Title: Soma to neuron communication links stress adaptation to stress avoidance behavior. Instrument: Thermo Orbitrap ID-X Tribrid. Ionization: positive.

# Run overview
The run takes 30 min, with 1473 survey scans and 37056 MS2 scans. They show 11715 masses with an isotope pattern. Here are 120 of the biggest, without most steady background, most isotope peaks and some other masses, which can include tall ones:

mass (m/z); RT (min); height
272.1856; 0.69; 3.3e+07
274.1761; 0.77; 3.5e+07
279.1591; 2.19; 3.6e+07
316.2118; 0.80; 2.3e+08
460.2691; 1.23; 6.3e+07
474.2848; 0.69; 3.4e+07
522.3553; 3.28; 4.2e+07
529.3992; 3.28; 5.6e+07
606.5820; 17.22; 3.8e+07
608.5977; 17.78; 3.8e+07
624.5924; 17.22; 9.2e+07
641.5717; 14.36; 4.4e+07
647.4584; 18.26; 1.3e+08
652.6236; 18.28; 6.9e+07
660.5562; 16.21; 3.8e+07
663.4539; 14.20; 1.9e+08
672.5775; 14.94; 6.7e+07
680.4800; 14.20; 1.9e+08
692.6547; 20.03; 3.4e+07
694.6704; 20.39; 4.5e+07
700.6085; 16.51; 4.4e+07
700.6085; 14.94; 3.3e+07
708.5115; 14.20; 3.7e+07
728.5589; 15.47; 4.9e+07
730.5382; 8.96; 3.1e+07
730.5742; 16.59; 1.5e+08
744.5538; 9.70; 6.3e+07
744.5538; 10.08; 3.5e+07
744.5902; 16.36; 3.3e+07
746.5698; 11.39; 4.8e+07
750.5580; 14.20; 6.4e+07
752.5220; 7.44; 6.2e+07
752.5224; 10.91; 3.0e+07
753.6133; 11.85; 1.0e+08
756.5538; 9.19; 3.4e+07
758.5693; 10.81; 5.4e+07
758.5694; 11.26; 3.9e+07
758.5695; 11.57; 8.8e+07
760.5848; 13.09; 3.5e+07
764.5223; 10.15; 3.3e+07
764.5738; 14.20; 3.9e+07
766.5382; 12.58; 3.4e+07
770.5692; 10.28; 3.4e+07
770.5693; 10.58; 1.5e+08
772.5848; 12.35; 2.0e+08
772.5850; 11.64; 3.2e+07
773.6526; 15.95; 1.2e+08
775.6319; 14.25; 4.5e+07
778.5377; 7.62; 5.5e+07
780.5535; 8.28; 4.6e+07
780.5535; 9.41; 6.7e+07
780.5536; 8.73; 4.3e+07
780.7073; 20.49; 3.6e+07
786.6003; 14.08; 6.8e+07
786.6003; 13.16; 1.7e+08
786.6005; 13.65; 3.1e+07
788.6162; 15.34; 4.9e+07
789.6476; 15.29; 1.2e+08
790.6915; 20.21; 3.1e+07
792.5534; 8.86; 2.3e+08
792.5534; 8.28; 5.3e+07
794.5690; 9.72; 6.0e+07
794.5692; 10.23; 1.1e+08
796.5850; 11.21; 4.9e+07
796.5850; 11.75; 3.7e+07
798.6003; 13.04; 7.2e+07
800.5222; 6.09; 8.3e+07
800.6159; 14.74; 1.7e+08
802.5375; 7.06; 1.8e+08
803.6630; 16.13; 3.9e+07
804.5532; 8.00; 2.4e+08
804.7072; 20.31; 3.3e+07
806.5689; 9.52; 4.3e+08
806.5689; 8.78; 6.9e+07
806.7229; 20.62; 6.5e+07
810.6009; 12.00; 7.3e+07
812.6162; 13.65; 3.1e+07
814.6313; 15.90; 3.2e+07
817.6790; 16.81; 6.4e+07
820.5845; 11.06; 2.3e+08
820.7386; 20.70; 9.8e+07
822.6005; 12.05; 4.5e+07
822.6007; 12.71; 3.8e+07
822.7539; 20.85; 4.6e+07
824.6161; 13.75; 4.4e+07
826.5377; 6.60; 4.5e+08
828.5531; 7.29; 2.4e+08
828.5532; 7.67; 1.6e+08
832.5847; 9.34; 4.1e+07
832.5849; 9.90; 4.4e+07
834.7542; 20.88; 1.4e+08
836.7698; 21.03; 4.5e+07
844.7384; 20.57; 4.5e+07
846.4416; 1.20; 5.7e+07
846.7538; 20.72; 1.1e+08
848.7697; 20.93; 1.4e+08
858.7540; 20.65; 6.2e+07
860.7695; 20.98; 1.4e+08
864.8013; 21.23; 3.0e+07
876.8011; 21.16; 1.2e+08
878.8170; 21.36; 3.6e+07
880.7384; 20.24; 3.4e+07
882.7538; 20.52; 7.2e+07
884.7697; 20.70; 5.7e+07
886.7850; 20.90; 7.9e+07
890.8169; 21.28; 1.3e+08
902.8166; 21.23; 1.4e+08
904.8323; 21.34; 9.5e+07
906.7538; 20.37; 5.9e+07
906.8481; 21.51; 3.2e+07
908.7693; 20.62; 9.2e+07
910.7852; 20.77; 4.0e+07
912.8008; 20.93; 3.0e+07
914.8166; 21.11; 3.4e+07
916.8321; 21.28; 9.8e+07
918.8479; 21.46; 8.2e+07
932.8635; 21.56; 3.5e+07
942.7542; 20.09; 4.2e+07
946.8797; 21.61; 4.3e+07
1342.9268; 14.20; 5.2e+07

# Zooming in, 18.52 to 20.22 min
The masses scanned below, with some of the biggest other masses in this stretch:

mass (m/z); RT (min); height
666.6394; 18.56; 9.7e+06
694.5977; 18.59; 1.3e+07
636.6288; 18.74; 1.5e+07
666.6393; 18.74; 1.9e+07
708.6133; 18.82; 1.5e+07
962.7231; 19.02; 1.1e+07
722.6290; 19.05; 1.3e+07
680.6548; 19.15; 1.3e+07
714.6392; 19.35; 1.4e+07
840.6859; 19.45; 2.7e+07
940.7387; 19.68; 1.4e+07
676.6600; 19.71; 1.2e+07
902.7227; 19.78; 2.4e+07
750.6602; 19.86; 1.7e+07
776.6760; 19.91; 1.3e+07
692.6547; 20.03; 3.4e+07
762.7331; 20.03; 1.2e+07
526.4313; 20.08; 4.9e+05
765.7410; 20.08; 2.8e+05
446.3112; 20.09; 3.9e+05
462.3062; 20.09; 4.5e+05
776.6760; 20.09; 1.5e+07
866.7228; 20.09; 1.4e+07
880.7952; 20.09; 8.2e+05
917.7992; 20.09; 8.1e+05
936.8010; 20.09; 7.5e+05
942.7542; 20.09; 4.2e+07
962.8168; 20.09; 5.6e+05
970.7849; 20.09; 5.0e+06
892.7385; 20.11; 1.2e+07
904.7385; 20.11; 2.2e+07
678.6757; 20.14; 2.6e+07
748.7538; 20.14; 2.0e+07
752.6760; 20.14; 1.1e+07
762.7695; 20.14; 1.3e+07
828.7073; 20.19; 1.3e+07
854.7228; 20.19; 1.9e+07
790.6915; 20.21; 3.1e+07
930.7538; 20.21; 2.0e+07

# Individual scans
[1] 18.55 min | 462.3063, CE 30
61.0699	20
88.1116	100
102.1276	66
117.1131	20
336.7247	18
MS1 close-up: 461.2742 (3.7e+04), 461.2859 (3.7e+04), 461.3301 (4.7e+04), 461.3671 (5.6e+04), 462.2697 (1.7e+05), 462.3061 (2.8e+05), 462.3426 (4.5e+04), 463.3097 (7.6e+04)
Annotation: Fragments with one fitting formula: 117.1131 C4H13N4+, 102.1276 C6H16N+, 88.1116 C5H14N+. Formula: undetermined. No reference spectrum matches. The spectrum may be mixed.

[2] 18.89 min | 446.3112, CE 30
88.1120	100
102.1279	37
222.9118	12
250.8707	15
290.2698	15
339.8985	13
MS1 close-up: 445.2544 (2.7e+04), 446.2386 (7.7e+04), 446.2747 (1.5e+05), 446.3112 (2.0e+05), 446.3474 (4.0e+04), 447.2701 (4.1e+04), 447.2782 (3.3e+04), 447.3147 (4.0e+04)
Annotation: Ranked ion formulas (unconfirmed): C23H44NO7+, score 0.54. Under C23H44NO7+: fragments: 102.1279 C6H16N+, 88.1120 C5H14N+. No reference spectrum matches. The spectrum may be mixed.

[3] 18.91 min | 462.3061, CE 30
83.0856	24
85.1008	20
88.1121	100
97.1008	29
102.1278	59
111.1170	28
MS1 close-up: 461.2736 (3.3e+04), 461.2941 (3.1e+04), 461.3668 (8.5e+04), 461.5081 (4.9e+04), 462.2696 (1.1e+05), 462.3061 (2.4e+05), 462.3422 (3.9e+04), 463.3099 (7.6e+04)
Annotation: Ranked ion formulas (unconfirmed): C23H44NO8+, score 0.93. Under C23H44NO8+: assigned product ions: 111.1170 C8H15+, 97.1008 C7H13+, 85.1008 C6H13+, 83.0856 C6H11+. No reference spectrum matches. The spectrum may be mixed.

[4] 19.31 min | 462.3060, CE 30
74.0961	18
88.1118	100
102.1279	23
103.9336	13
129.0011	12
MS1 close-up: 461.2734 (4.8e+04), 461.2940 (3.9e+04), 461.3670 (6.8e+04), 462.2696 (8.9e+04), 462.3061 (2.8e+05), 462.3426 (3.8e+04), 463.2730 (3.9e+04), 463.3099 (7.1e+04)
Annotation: Fragments with one fitting formula: 102.1279 C6H16N+, 88.1118 C5H14N+, 74.0961 C4H12N+. Ranked ion formulas (unconfirmed): C23H44NO8+, score 0.84. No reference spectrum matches.

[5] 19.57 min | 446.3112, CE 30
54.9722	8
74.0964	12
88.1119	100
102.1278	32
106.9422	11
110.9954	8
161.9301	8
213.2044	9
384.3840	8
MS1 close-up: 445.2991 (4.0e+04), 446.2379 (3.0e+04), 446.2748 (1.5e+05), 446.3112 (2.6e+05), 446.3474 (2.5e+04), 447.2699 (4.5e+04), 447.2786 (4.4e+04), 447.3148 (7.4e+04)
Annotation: Tentative composition C23H44NO7+. This scan alone may not settle the call. (p = 0.72).
Peak formulas, by exact mass: 74.0964: C4H12N+; 88.1119: C5H14N+; 102.1278: C6H16N+

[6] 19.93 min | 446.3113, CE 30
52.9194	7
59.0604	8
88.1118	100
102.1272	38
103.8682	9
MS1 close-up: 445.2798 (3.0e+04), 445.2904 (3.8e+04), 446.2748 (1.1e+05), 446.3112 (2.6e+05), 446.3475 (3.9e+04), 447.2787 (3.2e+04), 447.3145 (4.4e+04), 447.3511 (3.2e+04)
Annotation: Fragments with one fitting formula: 102.1272 C6H16N+, 88.1118 C5H14N+, 59.0604 C2H7N2+. Formula: undetermined. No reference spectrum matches.

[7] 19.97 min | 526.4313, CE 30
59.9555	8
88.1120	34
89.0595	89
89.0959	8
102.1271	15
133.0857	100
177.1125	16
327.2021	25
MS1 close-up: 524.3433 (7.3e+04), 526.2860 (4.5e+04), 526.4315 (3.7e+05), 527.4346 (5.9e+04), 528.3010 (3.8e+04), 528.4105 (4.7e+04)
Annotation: The ion is C27H60NO8+. (p = 0.99). Class: Organooxygen compounds.
Peak formulas, by exact mass: 89.0959: C5H13O+

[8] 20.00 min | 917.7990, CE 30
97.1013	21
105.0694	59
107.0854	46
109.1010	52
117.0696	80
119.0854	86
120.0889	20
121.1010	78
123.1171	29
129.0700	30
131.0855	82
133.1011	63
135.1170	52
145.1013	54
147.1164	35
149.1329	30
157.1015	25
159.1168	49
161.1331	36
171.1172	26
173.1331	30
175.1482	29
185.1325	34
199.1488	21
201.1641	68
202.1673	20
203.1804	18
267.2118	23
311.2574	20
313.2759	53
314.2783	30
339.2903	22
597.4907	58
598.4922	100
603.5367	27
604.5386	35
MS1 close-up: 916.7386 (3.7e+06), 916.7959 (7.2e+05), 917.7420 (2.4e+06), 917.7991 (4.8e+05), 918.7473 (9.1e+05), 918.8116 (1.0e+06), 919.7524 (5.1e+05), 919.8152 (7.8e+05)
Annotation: Fragments with one fitting formula: 159.1168 C12H15+, 147.1164 C11H15+, 145.1013 C11H13+, 135.1170 C10H15+, 133.1011 C10H13+, 131.0855 C10H11+, 129.0700 C10H9+, 123.1171 C9H15+, 121.1010 C9H13+, 119.0854 C9H11+, 117.0696 C9H9+, 109.1010 C8H13+, 107.0854 C8H11+, 105.0694 C8H9+, 97.1013 C7H13+. Formula: undetermined. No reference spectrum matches. The spectrum may be mixed.

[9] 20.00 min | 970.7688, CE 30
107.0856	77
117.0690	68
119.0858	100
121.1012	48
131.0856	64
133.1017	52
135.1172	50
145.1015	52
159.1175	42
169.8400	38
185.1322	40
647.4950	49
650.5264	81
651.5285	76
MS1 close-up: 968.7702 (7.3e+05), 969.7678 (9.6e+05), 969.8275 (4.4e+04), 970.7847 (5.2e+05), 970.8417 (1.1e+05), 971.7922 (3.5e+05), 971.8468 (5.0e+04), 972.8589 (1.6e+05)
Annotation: Tentative composition C57H105NNaO9+. This ion alone may not settle the call. (p = 0.78).
Peak formulas, by exact mass: 107.0856: C8H11+; 117.0690: C9H9+; 119.0858: C9H11+; 121.1012: C9H13+; 131.0856: C10H11+; 133.1017: C10H13+; 135.1172: C10H15+; 145.1015: C11H13+; 159.1175: C12H15+; 185.1322: C14H17+

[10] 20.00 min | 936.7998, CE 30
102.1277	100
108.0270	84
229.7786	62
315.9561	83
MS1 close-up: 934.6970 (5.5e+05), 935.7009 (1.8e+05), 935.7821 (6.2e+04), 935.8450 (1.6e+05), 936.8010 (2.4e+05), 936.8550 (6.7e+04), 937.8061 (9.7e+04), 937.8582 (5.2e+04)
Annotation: The ion is C60H106NO6+. This scan alone may not settle the call.

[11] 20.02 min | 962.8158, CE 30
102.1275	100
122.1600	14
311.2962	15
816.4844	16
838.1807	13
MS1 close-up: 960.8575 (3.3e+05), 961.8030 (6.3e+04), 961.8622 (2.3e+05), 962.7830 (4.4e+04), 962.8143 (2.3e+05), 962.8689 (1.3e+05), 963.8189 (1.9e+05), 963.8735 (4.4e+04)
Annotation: Tentative composition C62H108NO6+. This scan alone may not settle the call. (p = 0.88)

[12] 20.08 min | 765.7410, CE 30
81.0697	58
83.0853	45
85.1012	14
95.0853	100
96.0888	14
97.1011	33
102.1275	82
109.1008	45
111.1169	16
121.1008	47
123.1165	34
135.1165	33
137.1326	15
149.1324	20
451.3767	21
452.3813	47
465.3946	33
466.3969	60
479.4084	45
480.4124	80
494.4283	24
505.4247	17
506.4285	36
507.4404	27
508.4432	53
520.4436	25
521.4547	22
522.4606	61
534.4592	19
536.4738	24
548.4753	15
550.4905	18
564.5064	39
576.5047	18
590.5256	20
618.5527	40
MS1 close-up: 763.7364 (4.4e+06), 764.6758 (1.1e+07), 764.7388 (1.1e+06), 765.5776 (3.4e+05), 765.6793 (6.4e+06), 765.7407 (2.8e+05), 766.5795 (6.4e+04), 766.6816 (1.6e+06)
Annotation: Fragments with one fitting formula: 149.1324 C11H17+, 137.1326 C10H17+, 135.1165 C10H15+, 123.1165 C9H15+, 121.1008 C9H13+, 111.1169 C8H15+, 109.1008 C8H13+, 102.1275 C6H16N+, 97.1011 C7H13+, 95.0853 C7H11+, 85.1012 C6H13+, 83.0853 C6H11+, 81.0697 C6H9+. Formula: undetermined. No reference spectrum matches. The spectrum may be mixed.

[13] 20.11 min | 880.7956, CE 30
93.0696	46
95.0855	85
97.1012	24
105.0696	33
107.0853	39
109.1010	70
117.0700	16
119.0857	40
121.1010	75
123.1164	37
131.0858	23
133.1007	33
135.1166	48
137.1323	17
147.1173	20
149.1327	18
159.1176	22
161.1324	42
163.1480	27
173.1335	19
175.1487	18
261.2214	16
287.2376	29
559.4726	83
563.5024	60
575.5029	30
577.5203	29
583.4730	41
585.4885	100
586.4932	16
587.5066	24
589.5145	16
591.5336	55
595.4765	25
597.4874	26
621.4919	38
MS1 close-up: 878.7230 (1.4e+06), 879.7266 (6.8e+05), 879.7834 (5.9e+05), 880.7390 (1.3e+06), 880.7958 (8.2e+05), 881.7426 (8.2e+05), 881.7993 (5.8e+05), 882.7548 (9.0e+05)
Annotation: Fragments with one fitting formula: 163.1480 C12H19+, 161.1324 C12H17+, 149.1327 C11H17+, 137.1323 C10H17+, 135.1166 C10H15+, 133.1007 C10H13+, 131.0858 C10H11+, 123.1164 C9H15+, 121.1010 C9H13+, 119.0857 C9H11+, 117.0700 C9H9+, 109.1010 C8H13+, 107.0853 C8H11+, 105.0696 C8H9+, 97.1012 C7H13+, 95.0855 C7H11+, 93.0696 C7H9+. Formula: undetermined. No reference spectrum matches. The spectrum may be mixed.

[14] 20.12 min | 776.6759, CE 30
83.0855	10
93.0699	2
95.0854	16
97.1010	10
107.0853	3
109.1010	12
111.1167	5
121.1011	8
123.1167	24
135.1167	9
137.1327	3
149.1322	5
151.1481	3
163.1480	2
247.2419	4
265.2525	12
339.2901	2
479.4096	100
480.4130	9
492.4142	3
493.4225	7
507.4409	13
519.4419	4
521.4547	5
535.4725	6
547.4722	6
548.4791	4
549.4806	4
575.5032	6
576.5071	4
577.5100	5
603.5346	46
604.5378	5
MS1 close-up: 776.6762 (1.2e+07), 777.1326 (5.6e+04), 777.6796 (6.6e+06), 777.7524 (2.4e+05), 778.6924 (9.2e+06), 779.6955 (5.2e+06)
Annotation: Tentative composition C48H90NO6+.
Peak formulas, by exact mass: 83.0855: C6H11+; 95.0854: C7H11+; 97.1010: C7H13+; 109.1010: C8H13+; 111.1167: C8H15+; 121.1011: C9H13+; 123.1167: C9H15+; 135.1167: C10H15+; 149.1322: C11H17+; 265.2525: C18H33O+; 479.4096: C30H55O4+; 507.4409: C32H59O4+; 521.4547: C33H61O4+; 535.4725: C34H63O4+; 547.4722: C35H63O4+; 575.5032: C37H67O4+; 603.5346: C39H71O4+

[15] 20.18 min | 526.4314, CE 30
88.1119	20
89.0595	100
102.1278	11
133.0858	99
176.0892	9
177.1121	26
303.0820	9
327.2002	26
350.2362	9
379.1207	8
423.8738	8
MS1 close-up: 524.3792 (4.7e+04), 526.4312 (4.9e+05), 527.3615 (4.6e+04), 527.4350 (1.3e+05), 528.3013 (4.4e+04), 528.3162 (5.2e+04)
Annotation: The ion is C27H60NO8+. (p = 0.99). Class: Organooxygen compounds.
Peak formulas, by exact mass: 327.2002: C14H31O8+

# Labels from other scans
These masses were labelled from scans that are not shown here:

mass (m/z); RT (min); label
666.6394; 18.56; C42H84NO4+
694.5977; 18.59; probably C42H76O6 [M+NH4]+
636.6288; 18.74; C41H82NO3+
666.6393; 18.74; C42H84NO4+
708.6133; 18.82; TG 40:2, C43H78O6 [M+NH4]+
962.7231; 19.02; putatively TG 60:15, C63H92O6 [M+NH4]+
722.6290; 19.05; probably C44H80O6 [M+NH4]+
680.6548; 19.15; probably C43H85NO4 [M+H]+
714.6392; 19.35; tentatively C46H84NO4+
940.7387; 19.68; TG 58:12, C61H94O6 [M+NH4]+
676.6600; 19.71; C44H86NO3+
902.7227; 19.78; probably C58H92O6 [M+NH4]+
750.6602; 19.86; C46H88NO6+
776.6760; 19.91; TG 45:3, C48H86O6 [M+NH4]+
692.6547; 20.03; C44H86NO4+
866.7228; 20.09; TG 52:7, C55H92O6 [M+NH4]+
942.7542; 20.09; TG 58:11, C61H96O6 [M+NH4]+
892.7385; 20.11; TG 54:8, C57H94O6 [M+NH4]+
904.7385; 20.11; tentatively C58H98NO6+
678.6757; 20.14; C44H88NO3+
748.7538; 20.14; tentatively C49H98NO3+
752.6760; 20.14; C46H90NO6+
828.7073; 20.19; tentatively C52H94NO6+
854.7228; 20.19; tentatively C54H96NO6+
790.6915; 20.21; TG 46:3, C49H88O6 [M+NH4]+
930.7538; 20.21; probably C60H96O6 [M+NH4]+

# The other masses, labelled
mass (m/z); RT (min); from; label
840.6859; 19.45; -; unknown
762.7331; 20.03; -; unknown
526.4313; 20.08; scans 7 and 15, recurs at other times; C27H60NO8+ (perhaps background, or a peak's tail)
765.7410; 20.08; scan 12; unknown
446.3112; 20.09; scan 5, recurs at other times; tentatively C23H44NO7+ (perhaps background, or a peak's tail)
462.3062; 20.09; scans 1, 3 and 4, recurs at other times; unknown (perhaps background, or a peak's tail)
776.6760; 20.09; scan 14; tentatively C48H90NO6+
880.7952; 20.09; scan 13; unknown
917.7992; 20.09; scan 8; unknown
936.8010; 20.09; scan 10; probably C60H106NO6+
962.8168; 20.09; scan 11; tentatively C62H108NO6+
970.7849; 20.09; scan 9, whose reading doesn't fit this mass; unknown
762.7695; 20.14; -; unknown